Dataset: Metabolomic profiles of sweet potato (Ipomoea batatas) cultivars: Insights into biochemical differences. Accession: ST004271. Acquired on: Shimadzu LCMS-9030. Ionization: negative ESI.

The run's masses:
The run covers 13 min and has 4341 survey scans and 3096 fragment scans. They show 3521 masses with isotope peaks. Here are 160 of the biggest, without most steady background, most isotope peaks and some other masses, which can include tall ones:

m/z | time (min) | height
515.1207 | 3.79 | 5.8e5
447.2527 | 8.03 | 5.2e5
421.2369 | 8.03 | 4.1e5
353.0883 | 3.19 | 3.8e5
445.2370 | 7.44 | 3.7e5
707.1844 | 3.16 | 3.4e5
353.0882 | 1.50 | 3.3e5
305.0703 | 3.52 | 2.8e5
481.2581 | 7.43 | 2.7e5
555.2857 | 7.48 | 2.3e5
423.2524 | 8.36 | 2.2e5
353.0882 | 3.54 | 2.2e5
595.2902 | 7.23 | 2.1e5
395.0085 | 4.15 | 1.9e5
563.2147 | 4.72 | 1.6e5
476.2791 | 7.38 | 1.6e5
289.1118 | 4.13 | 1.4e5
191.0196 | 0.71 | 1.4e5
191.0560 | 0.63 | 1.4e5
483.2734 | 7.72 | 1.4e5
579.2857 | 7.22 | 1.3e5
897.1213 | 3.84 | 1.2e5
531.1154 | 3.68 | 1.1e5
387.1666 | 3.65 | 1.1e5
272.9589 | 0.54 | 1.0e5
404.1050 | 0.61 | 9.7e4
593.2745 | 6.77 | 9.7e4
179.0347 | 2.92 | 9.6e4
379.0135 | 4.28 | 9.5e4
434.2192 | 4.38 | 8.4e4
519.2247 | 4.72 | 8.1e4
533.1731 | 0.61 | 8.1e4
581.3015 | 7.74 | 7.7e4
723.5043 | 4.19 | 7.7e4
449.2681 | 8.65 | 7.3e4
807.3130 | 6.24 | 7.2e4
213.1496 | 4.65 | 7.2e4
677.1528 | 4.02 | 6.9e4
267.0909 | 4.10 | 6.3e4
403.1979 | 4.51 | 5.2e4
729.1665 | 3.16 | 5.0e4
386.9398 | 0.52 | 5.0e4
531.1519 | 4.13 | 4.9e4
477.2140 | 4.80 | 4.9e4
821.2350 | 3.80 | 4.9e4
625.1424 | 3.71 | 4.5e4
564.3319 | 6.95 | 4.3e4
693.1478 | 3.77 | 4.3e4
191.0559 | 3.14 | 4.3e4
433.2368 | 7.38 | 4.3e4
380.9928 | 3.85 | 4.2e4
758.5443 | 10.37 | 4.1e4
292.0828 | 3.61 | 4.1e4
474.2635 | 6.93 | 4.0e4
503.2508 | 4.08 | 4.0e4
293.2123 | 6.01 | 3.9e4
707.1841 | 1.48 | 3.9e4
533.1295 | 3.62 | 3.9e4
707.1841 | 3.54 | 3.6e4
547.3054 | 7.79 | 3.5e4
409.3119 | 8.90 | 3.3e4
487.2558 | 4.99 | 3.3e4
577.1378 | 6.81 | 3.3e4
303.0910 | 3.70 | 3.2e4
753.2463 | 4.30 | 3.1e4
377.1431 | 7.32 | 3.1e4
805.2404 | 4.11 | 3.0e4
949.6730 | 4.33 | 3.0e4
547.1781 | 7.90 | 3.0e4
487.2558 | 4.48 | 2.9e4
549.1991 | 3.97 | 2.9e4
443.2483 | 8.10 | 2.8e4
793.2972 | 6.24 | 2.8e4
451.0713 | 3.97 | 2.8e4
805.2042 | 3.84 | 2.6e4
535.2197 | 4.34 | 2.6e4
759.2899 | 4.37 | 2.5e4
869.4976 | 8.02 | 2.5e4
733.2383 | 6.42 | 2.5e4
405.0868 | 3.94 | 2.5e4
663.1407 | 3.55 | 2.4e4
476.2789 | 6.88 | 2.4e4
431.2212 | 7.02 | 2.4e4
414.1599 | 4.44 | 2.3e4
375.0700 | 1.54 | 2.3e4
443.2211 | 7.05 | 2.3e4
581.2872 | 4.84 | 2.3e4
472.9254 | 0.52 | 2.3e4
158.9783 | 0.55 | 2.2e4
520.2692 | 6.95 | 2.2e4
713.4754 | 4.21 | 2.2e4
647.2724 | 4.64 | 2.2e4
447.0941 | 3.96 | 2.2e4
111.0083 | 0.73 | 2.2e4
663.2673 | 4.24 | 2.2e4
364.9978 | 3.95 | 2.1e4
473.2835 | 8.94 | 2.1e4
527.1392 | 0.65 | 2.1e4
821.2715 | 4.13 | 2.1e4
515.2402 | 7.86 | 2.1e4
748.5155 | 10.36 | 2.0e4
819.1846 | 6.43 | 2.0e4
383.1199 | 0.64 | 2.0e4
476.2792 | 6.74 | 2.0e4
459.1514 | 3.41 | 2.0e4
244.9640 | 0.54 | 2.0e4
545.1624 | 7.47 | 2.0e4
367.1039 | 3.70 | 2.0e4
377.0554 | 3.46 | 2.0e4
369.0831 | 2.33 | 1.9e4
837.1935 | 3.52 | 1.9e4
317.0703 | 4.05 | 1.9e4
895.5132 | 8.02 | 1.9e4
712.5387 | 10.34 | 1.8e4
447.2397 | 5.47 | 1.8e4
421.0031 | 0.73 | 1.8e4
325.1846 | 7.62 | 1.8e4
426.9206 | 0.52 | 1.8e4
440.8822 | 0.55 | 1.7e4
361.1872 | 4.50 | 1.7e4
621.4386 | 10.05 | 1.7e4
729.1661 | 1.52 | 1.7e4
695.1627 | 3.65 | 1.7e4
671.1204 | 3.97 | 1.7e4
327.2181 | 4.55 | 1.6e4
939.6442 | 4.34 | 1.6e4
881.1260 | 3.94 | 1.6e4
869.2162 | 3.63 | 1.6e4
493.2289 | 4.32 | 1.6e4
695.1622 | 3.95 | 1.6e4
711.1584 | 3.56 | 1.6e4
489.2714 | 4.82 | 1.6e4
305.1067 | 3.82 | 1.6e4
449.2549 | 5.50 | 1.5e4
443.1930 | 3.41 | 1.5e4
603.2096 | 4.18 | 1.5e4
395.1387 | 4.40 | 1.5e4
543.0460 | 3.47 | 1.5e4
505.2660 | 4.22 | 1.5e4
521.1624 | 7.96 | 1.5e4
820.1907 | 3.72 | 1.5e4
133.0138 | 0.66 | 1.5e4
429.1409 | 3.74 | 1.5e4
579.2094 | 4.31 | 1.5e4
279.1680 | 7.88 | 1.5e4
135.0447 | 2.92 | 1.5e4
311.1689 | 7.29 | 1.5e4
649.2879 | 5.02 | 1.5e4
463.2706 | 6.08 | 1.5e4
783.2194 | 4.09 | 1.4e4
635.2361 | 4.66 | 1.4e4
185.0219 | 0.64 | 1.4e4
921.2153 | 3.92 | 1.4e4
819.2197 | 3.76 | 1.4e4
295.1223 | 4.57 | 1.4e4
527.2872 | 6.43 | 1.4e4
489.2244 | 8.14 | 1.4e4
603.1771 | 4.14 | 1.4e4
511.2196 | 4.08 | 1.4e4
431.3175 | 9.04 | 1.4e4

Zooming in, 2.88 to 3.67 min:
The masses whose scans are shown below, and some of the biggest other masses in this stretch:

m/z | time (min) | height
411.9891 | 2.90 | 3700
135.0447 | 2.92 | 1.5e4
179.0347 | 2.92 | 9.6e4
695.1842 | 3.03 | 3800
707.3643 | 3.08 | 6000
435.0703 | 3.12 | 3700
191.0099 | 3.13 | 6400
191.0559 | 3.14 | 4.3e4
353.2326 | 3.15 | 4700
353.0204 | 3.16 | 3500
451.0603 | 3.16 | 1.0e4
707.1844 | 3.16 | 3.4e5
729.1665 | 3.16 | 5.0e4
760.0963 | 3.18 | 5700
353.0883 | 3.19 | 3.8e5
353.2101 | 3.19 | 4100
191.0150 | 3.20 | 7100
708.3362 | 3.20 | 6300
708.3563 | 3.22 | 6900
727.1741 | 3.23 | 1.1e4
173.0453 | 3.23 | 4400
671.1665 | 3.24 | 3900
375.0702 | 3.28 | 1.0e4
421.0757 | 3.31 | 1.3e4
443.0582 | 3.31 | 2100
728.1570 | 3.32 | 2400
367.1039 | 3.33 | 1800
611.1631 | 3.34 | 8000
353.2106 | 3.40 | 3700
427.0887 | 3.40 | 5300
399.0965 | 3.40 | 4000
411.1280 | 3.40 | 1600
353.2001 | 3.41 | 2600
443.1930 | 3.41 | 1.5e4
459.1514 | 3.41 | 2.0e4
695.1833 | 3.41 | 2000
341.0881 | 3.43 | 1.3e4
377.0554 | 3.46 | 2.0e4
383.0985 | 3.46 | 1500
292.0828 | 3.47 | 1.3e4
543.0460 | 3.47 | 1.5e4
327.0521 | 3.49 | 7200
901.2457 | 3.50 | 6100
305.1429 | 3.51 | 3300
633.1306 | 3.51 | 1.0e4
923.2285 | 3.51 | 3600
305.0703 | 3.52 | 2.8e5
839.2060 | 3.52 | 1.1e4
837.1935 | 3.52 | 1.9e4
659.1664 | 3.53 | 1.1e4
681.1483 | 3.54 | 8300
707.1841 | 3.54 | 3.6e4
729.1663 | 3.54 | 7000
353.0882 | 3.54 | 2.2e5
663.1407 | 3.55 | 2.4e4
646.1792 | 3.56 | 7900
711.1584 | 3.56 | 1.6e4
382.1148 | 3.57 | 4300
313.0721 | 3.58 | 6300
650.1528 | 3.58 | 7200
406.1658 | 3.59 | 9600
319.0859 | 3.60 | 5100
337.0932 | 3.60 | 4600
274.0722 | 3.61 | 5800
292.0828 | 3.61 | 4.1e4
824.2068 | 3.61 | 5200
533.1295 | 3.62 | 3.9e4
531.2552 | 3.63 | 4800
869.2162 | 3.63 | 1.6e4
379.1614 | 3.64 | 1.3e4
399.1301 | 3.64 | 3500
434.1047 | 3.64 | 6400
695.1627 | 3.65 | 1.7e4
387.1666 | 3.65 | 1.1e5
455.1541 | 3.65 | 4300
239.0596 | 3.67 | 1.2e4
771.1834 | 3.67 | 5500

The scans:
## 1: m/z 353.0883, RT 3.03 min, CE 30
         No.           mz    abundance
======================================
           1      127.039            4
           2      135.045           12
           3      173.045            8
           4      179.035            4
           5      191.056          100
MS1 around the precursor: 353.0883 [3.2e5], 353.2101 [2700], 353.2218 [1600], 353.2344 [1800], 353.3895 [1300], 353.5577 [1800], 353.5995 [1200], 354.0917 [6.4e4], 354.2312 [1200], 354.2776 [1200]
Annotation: Putatively Chlorogenic Acid (C16H18O9, [M-H]-): O=C(C=Cc1ccc(O)c(O)c1)OC1CC(O)(C(=O)O)CC(O)C1O.
Fragment ions: 127.039: C6H7O3- | 135.045: C8H7O2- | 173.045: C7H9O5- | 191.056: C7H11O6- quinate

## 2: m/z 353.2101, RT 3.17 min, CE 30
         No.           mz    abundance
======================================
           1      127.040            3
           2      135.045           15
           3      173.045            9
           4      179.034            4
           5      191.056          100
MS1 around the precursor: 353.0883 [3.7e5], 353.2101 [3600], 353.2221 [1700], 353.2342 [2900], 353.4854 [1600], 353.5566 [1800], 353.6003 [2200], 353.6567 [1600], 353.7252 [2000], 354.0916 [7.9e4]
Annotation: Tentative formulas, best first: C16H34O6P-, score 0.86. If right, neutral C16H35O6P, [M-H]-. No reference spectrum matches. The spectrum may be mixed.

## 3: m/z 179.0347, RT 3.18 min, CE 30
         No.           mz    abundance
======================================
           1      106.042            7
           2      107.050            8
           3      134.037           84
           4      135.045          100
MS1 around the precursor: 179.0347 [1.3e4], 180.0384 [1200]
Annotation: Likely Caffeic acid, O=C(O)C=Cc1ccc(O)c(O)c1 or a close isomer (C9H8O4, [M-H]-). Confidence 0.84.
Ranked candidates for C9H8O4 [M-H]-: Caffeic acid, O=C(O)C=Cc1ccc(O)c(O)c1, p=37% | something else, p=63%
Fragment ions: 107.050: C7H7O- (loss of C2O3) | 134.037: C8H6O2-• | 135.045: C8H7O2- (loss of CO2)

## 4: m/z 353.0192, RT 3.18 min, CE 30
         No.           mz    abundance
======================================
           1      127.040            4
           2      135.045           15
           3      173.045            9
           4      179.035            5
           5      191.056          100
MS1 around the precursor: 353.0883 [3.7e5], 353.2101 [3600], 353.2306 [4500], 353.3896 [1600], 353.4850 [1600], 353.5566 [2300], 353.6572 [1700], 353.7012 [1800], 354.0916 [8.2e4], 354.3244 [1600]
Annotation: Tentative formulas, best first: C11H15O9P2-, score 0.27; C11H13O11S-, score 0.26. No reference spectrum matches. The spectrum may be mixed.

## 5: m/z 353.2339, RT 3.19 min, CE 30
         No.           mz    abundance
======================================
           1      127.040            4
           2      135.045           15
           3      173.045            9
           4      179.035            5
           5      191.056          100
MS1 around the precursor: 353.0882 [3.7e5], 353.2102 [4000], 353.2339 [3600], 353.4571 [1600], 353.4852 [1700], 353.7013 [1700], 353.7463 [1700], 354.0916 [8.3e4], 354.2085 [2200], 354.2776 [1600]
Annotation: Composition C20H33O5-; not identified further. Much of the strong signal is not assigned to this ion. The spectrum may be mixed.

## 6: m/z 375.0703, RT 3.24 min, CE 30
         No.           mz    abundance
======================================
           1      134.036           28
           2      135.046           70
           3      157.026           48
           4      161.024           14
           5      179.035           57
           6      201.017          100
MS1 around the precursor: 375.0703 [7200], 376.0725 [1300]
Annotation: This mass peaks at the same time as that of scan 1, and the two masses fit one molecule, C16H18O9, as [M-H]- there and [M+Na-2H]- here. [M+Na-2H]- of C16H18O9, probably Chlorogenic Acid, O=C(C=Cc1ccc(O)c(O)c1)OC1CC(O)(C(=O)O)CC(O)C1O. This ion alone may not settle the call. Confidence 0.80.
Fragment ions: 134.036: C8H6O2-• | 135.046: C8H7O2- | 161.024: C9H5O3- | 179.035: C9H7O4- caffeate | 201.017: C9H6NaO4-

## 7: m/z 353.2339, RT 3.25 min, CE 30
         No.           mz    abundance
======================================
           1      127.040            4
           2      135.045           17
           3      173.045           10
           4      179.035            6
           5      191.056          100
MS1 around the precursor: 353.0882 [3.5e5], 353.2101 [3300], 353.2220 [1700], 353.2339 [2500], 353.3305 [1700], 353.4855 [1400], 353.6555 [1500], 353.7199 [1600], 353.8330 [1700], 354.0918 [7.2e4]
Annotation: Composition C20H33O5-; not identified further. Much of the strong signal is not assigned to this ion. The spectrum may be mixed.

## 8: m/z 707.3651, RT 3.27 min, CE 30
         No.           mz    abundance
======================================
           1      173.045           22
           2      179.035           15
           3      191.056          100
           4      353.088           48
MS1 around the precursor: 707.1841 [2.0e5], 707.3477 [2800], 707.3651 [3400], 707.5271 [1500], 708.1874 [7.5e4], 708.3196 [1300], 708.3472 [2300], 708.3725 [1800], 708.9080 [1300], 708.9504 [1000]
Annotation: Tentative formulas, best first: C37H55O13-, score 0.77. If right, neutral C37H56O13, [M-H]-. Assuming C37H55O13-: fragment formulas: 353.088 C16H17O9-, 191.056 C7H11O6-, 179.035 C9H7O4-, 173.045 C7H9O5-. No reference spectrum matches. The spectrum may be mixed.

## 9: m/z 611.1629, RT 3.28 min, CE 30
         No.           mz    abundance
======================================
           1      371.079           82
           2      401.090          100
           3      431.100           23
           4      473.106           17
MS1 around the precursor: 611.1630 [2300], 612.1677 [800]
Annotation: Composition C27H31O16-; not identified further. This scan alone may not settle the call.

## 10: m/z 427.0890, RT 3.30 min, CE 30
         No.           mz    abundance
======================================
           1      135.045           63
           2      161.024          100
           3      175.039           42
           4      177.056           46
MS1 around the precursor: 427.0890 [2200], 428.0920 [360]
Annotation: Likely formula C18H20O12 ([M-H]-, ion C18H19O12-). Confidence 0.86.
Ranked candidates for C18H20O12 [M-H]-: O=C(O)CC(=O)OCC1OC(OC(=O)C=Cc2ccc(O)c(O)c2)C(O)C(O)C1O (in silico), p=15% | something else, p=85%
Fragment ions: 135.045: C8H7O2- | 161.024: C9H5O3- | 175.039: C10H7O3- | 177.056: C10H9O3-

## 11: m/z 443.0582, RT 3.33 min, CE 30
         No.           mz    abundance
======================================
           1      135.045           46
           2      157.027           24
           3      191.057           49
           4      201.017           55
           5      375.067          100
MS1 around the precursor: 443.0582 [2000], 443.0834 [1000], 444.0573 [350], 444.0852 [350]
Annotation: No confident formula. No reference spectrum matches.

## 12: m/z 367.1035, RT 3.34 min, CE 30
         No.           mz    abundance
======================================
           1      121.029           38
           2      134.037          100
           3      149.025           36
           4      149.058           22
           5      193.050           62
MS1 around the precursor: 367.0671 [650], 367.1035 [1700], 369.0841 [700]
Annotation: Likely 3-O-Feruloylquinic acid, COc1cc(C=CC(=O)OC2CC(O)(C(=O)O)CC(O)C2O)ccc1O or a close isomer (C17H20O9, [M-H]-). Confidence 0.81. Likely class: Cinnamic acids and derivatives.
Ranked candidates for C17H20O9 [M-H]-: 3-O-Feruloylquinic acid, COc1cc(C=CC(=O)OC2CC(O)(C(=O)O)CC(O)C2O)ccc1O, p=34% | Methyl chlorogenate, COC(=O)C1(O)CC(O)C(O)C(OC(=O)C=Cc2ccc(O)c(O)c2)C1, p=14% | COc1ccc(C=CC(=O)OC2CC(O)(C(=O)O)CC(O)C2O)cc1O, p=6% | COc1cc(C=CC(=O)OC2CC(O)(OC=O)CC(O)C2O)ccc1O, p=4% | something else, p=42%
Fragment ions: 121.029: C7H5O2- | 134.037: C8H6O2-• | 149.025: C8H5O3- | 193.050: C10H9O4-

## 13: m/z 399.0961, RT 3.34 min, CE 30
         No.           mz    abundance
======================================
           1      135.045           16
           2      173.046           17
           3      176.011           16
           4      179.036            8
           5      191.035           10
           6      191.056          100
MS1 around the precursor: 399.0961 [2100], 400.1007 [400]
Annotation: Best ion formula, uncertain: C17H19O11-. Confidence 0.75.
Fragment ions: 135.045: C8H7O2- | 173.046: C7H9O5- | 191.035: C10H7O4- | 191.056: C7H11O6-

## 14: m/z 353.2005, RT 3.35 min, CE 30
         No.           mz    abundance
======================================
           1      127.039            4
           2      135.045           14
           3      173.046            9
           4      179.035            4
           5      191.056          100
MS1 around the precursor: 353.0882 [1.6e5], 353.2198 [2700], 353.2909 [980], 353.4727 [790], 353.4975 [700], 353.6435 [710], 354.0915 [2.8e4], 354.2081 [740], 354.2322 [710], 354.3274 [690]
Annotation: Tentative formulas, best first: C16H33O6S-, score 0.86. If right, neutral C16H34O6S, [M-H]-. Assuming C16H33O6S-: fragment formulas: 191.056 C7H11O6-, 173.046 C7H9O5-, 135.045 C8H7O2-. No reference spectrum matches. The spectrum may be mixed.

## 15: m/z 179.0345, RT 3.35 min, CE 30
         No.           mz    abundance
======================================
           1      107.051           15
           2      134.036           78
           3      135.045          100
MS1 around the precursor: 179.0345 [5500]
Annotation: Composition C9H7O4-; not identified further. Possibly formed in the source. Confidence 1.00.
Fragment ions: 134.036: C8H6O2-• | 135.045: C8H7O2- (loss of CO2)

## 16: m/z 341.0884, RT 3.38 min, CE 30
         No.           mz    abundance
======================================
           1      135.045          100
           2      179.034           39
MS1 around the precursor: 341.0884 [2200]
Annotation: Likely Caffeic acid hexoside, O=C(C=Cc1ccc(O)c(O)c1)OC1OC(CO)C(O)C(O)C1O or a close isomer (C15H18O9, [M-H]-). Confidence 0.81.
Ranked candidates for C15H18O9 [M-H]-: Caffeic acid hexoside, O=C(C=Cc1ccc(O)c(O)c1)OC1OC(CO)C(O)C(O)C1O, p=13% | O=C(C=Cc1ccc(O)c(O)c1)OC1C(O)C(O)C(O)C(O)C1O, p=5% | O=CC(OC(=O)C=Cc1ccc(O)c(O)c1)C(O)C(O)C(O)CO, p=5% | Glucocaffeic acid, O=C(O)C=Cc1ccc(OC2OC(CO)C(O)C(O)C2O)c(O)c1, p=4% | Caffeic acid 3-glucoside, O=C(O)C=Cc1ccc(O)c(OC2OC(CO)C(O)C(O)C2O)c1, p=3% | something else, p=70%
Fragment ions: 135.045: C8H7O2- | 179.034: C9H7O4-

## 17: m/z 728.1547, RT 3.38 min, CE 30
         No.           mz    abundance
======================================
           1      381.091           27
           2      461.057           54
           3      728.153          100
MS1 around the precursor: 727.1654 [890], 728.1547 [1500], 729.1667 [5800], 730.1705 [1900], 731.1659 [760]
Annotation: Best ion formula, uncertain: C23H36N7O14P2S-. This scan alone may not settle the call. Confidence 0.73.
Ranked candidates for C23H37N7O14P2S [M-H]-: 3'-dephospho-acetyl-coenzyme A, CC(=O)SCCNC(=O)CCNC(=O)C(O)C(C)(C)COP(=O)(O)OP(=O)(O)OCC1OC(n2cnc3c(N)ncnc32)C(O)C1O, p=29% | CSC(=O)CCCNC(=O)CCNC(=O)C(O)C(C)(C)OP(=O)(O)OP(=O)(O)OCC1OC(n2cnc3c(N)ncnc32)C(O)C1O, p=6% | something else, p=65%

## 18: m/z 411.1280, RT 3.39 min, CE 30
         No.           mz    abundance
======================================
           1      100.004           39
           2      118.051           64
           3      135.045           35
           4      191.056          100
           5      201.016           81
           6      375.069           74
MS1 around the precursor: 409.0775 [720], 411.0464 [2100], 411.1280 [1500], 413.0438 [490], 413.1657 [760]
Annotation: [M-H]- of C15H20N6O8, probably N6-Threonylcarbamoyladenosine, CC(O)C(NC(=O)Nc1ncnc2c1ncn2C1OC(CO)C(O)C1O)C(=O)O. Confidence 0.76. The spectrum may be mixed.
Ranked candidates for C15H20N6O8 [M-H]-: N6-Threonylcarbamoyladenosine, CC(O)C(NC(=O)Nc1ncnc2c1ncn2C1OC(CO)C(O)C1O)C(=O)O, p=76% | something else, p=24%
Fragment ions: 100.004: C3H2NO3- | 118.051: C4H8NO3- | 135.045: C8H7O2- | 191.056: C7H11O6-

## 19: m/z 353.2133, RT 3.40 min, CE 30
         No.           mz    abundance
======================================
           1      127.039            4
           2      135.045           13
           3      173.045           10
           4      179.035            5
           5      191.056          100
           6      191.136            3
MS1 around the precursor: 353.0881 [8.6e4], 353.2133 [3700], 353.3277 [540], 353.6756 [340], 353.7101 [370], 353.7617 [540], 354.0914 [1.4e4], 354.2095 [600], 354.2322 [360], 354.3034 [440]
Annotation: Best ion formula, uncertain: C23H29O3-. This ion alone may not settle the call. Much of the strong signal is not assigned to this ion. The spectrum may be mixed.

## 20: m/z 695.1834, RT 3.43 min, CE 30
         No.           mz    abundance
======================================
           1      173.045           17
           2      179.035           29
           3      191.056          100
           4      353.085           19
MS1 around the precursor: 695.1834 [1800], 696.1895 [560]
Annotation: Likely formula C31H36O18 ([M-H]-, ion C31H35O18-). Confidence 0.78.
Fragment ions: 173.045: C7H9O5- | 179.035: C9H7O4- | 191.056: C7H11O6-

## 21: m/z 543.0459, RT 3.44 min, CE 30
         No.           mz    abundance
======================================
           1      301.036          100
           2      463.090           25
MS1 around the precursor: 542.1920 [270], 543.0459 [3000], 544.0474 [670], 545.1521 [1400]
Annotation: Likely formula C21H20O15S ([M-H]-, ion C21H19O15S-). Confidence 0.99. Likely class: Flavonoids.
Fragment ions: 301.036: C15H9O7- | 463.090: C21H19O12- (loss of SO3)

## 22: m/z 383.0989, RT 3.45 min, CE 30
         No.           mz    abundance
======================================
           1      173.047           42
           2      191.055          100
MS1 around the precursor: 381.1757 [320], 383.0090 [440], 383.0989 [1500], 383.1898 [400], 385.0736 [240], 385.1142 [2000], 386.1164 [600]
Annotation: Composition C17H19O10-; not identified further. This scan alone may not settle the call. Confidence 0.97.
Fragment ions: 191.055: C7H11O6-

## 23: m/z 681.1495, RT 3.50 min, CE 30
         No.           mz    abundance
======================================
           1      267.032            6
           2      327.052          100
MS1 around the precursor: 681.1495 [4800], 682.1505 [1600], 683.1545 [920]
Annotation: Best ion formula, uncertain: C33H29O16-. Confidence 0.64.
Fragment ions: 327.052: C17H11O7-

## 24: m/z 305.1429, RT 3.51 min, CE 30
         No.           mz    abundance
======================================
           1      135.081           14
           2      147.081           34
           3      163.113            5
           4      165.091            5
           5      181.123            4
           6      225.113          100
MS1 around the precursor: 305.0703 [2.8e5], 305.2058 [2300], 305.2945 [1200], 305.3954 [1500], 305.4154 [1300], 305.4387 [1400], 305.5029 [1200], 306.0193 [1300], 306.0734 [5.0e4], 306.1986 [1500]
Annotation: Tentative formulas, best first: C14H25O5S-, score 0.82. If right, neutral C14H26O5S, [M-H]-. Assuming C14H25O5S-: fragments: 225.113 C12H17O4-, 165.091 C10H13O2-, 163.113 C11H15O-, 147.081 C10H11O-, 135.081 C9H11O-. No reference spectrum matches. The spectrum may be mixed.

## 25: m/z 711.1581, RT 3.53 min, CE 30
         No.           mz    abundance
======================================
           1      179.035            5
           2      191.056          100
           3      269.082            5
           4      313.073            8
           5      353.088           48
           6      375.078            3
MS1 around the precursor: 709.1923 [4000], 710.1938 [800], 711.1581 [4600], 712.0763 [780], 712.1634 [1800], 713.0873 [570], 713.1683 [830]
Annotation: Composition C34H31O17-; not identified further. Confidence 0.92.
Fragment ions: 179.035: C9H7O4- | 191.056: C7H11O6- | 269.082: C16H13O4- | 353.088: C16H17O9-

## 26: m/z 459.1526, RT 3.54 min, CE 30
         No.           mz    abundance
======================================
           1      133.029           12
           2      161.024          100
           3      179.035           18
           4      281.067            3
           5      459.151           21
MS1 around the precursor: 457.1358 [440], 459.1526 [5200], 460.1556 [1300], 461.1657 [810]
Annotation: [M-H]- of C20H28O12; a weak lead is CC(O)(CO)C(O)COC1OC(COC(=O)C=Cc2ccc(O)c(O)c2)C(O)C(O)C1O or something close to it. Confidence 0.51. Likely class: Fatty Acyls.
Fragment ions: 133.029: C8H5O2- | 161.024: C9H5O3- | 179.035: C9H7O4- | 459.151: C20H27O12- precursor

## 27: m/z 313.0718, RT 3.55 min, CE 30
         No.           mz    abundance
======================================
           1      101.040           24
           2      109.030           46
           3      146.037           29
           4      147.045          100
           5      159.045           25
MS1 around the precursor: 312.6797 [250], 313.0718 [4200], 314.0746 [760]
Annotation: Composition C17H13O6-; not identified further. Confidence 1.00.
Fragment ions: 101.040: C8H5- | 109.030: C6H5O2- | 146.037: C9H6O2-• | 147.045: C9H7O2- | 159.045: C10H7O2-

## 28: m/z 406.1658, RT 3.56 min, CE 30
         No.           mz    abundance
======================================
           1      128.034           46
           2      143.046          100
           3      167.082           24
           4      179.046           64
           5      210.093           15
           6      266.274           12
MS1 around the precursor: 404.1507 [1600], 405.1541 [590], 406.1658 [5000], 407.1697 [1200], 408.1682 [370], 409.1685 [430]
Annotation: [M-H]- of C16H29N3O7S; a weak lead is CCCCCC(O)SCC(NC(=O)CCC(N)C(=O)O)C(=O)NCC(=O)O or something close to it. Confidence 0.51. Likely class: Carboxylic acids and derivatives.
Fragment ions: 143.046: C5H7N2O3- | 167.082: C8H11N2O2- | 179.046: C8H7N2O3-

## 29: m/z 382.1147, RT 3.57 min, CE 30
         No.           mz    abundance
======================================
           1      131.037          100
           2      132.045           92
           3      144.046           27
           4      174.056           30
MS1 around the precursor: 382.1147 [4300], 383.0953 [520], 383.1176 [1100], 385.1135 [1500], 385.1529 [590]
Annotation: Composition C17H20NO9-; not identified further. Confidence 0.98.
Fragment ions: 131.037: C8H5NO-• | 132.045: C8H6NO- | 144.046: C9H6NO- | 174.056: C10H8NO2-

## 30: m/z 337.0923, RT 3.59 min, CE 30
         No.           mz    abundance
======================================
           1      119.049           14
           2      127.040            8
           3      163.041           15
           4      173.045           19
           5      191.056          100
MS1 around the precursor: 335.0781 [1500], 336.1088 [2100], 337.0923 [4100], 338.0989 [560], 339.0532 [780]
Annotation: [M-H]- of C16H18O8; best candidate, uncertain: O=C(C=Cc1ccc(O)cc1)OC1CC(O)(C(=O)O)CC(O)C1O. Confidence 0.58. Likely class: Organooxygen compounds.
Ranked candidates for C16H18O8 [M-H]-: O=C(C=Cc1ccc(O)cc1)OC1CC(O)(C(=O)O)CC(O)C1O, p=58% | O=C(C=Cc1ccc(O)cc1)OC1(C(=O)O)CC(O)C(O)C(O)C1, p=8% | 4-P-Coumaroylquinic acid, O=C(C=Cc1ccc(O)cc1)OC1C(O)CC(O)(C(=O)O)CC1O, p=3% | something else, p=31%
Fragment ions: 119.049: C8H7O- | 127.040: C6H7O3- | 163.041: C9H7O3- | 173.045: C7H9O5- | 191.056: C7H11O6-

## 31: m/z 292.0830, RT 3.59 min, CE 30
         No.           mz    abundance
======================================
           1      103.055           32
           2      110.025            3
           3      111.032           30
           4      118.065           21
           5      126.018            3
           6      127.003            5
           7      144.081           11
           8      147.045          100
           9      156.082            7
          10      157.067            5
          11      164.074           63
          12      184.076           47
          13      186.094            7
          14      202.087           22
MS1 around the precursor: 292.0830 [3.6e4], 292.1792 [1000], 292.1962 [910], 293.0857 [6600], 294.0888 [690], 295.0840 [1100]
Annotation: Likely formula C14H15NO6 ([M-H]-, ion C14H14NO6-). Confidence 1.00. Likely class: Carboxylic acids and derivatives.
Ranked candidates for C14H15NO6 [M-H]-: O=C(CCC(=O)C(=O)O)NC(Cc1ccccc1)C(=O)O (in silico), p=19% | O=C(O)CCC(=O)C(=O)NC(Cc1ccccc1)C(=O)O (in silico), p=4% | something else, p=77%
Fragment ions: 103.055: C8H7- | 111.032: C5H5NO2-• | 118.065: C8H8N- | 127.003: C5H3O4- | 147.045: C9H7O2- | 156.082: C11H10N- | 157.067: C11H9O- | 184.076: C12H10NO- | 202.087: C12H12NO2- (loss of C2H2O4)

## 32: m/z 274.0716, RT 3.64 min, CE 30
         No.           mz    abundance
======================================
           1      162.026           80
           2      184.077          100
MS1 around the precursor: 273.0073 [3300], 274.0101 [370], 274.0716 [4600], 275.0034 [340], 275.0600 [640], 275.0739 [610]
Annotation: Best ion formula, uncertain: C14H12NO5-. This ion alone may not settle the call. Confidence 0.83.
Fragment ions: 184.077: C12H10NO- (loss of C2H2O4)

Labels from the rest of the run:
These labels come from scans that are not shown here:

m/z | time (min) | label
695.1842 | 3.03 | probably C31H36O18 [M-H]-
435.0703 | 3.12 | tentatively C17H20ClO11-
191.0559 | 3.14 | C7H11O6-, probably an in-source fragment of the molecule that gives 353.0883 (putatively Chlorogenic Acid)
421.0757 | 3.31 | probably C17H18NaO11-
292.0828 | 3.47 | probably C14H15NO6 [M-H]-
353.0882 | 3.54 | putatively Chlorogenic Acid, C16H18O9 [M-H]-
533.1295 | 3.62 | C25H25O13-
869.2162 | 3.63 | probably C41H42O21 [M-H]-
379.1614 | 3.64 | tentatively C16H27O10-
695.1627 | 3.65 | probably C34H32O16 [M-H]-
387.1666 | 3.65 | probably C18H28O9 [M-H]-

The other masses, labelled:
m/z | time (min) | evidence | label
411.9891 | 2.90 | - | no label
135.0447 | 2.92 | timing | probably an in-source fragment of the molecule that gives 179.0347 (likely Caffeic acid or an isomer)
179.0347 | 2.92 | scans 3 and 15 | likely Caffeic acid or an isomer, C9H8O4 [M-H]-
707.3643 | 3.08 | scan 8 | no label
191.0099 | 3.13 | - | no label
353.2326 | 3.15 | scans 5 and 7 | probably C20H33O5- (the spectrum may be mixed)
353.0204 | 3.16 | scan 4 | no label
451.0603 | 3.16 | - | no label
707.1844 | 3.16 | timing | probably [2M-H]- of the molecule that gives 353.0883 (putatively Chlorogenic Acid)
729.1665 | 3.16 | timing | probably [2M+Na-2H]- of the molecule that gives 353.0883 (putatively Chlorogenic Acid)
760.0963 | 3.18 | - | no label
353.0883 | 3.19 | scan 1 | putatively Chlorogenic Acid, C16H18O9 [M-H]-
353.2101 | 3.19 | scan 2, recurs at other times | no label (perhaps background, or a peak's tail)
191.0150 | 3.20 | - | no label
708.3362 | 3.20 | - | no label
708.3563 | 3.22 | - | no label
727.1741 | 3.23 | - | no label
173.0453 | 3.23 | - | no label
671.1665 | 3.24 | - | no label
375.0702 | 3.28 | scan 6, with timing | probably [M+Na-2H]- of the molecule that gives 353.0883 (putatively Chlorogenic Acid)
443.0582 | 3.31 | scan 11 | no label
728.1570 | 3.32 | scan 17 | tentatively C23H36N7O14P2S-
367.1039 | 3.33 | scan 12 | likely 3-O-Feruloylquinic acid or an isomer, C17H20O9 [M-H]-
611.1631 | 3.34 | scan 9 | probably C27H31O16-
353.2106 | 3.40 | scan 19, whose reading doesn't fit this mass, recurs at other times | no label (perhaps background, or a peak's tail)
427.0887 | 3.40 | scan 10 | probably C18H20O12 [M-H]-
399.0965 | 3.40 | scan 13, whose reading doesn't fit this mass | no label
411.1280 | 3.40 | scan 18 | likely N6-Threonylcarbamoyladenosine, C15H20N6O8 [M-H]- (the spectrum may be mixed)
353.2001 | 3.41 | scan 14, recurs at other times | no label (perhaps background, or a peak's tail)
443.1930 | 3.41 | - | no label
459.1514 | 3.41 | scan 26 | tentatively CC(O)(CO)C(O)COC1OC(COC(=O)C=Cc2ccc(O)c(O)c2)C(O)C(O)C1O or an isomer, C20H28O12 [M-H]-
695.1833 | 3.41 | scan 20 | probably C31H36O18 [M-H]-
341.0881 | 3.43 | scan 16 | likely Caffeic acid hexoside or an isomer, C15H18O9 [M-H]-
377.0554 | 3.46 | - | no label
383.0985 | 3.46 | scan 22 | probably C17H19O10-
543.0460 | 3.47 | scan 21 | probably C21H20O15S [M-H]-
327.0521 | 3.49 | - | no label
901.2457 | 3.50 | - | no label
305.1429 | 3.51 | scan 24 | no label
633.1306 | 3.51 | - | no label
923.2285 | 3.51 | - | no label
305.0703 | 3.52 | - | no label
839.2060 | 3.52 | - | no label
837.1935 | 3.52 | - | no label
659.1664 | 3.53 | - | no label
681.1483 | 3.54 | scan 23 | tentatively C33H29O16-
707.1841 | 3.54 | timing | probably [2M-H]- of the molecule that gives 353.0882 (putatively Chlorogenic Acid)
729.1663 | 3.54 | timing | probably [2M+Na-2H]- of the molecule that gives 353.0882 (putatively Chlorogenic Acid)
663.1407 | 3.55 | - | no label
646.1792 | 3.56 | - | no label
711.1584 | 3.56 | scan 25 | C34H31O17-
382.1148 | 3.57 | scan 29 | C17H20NO9-
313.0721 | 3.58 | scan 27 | C17H13O6-
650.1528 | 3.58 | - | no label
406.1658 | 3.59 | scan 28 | tentatively CCCCCC(O)SCC(NC(=O)CCC(N)C(=O)O)C(=O)NCC(=O)O or an isomer, C16H29N3O7S [M-H]-
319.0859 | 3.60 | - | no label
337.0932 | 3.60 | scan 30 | tentatively O=C(C=Cc1ccc(O)cc1)OC1CC(O)(C(=O)O)CC(O)C1O, C16H18O8 [M-H]-
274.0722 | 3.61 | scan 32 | tentatively C14H12NO5-
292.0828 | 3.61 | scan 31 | probably C14H15NO6 [M-H]-
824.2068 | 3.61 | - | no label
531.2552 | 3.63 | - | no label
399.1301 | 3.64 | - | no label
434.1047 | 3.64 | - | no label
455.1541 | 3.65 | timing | probably [M-H+HCOONa]- of the molecule that gives 387.1666 (C18H28O9)
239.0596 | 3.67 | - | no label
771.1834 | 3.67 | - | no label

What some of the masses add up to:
- At 2.92 min, 2 masses probably come from one molecule, likely Caffeic acid or an isomer (C9H8O4): 179.0347 [M-H]- and 135.0447 fragment.
- At 3.19 min, 5 masses probably come from one molecule, putatively Chlorogenic Acid (C16H18O9): 353.0883 [M-H]-, 375.0702 [M+Na-2H]-, 707.1844 [2M-H]-, 729.1665 [2M+Na-2H]- and 191.0559 fragment.
- At 3.54 min, 3 masses probably come from one molecule, putatively Chlorogenic Acid (C16H18O9): 353.0882 [M-H]-, 707.1841 [2M-H]- and 729.1663 [2M+Na-2H]-.
- At 3.65 min, 2 masses probably come from one molecule, C18H28O9: 387.1666 [M-H]- and 455.1541 [M-H+HCOONa]-.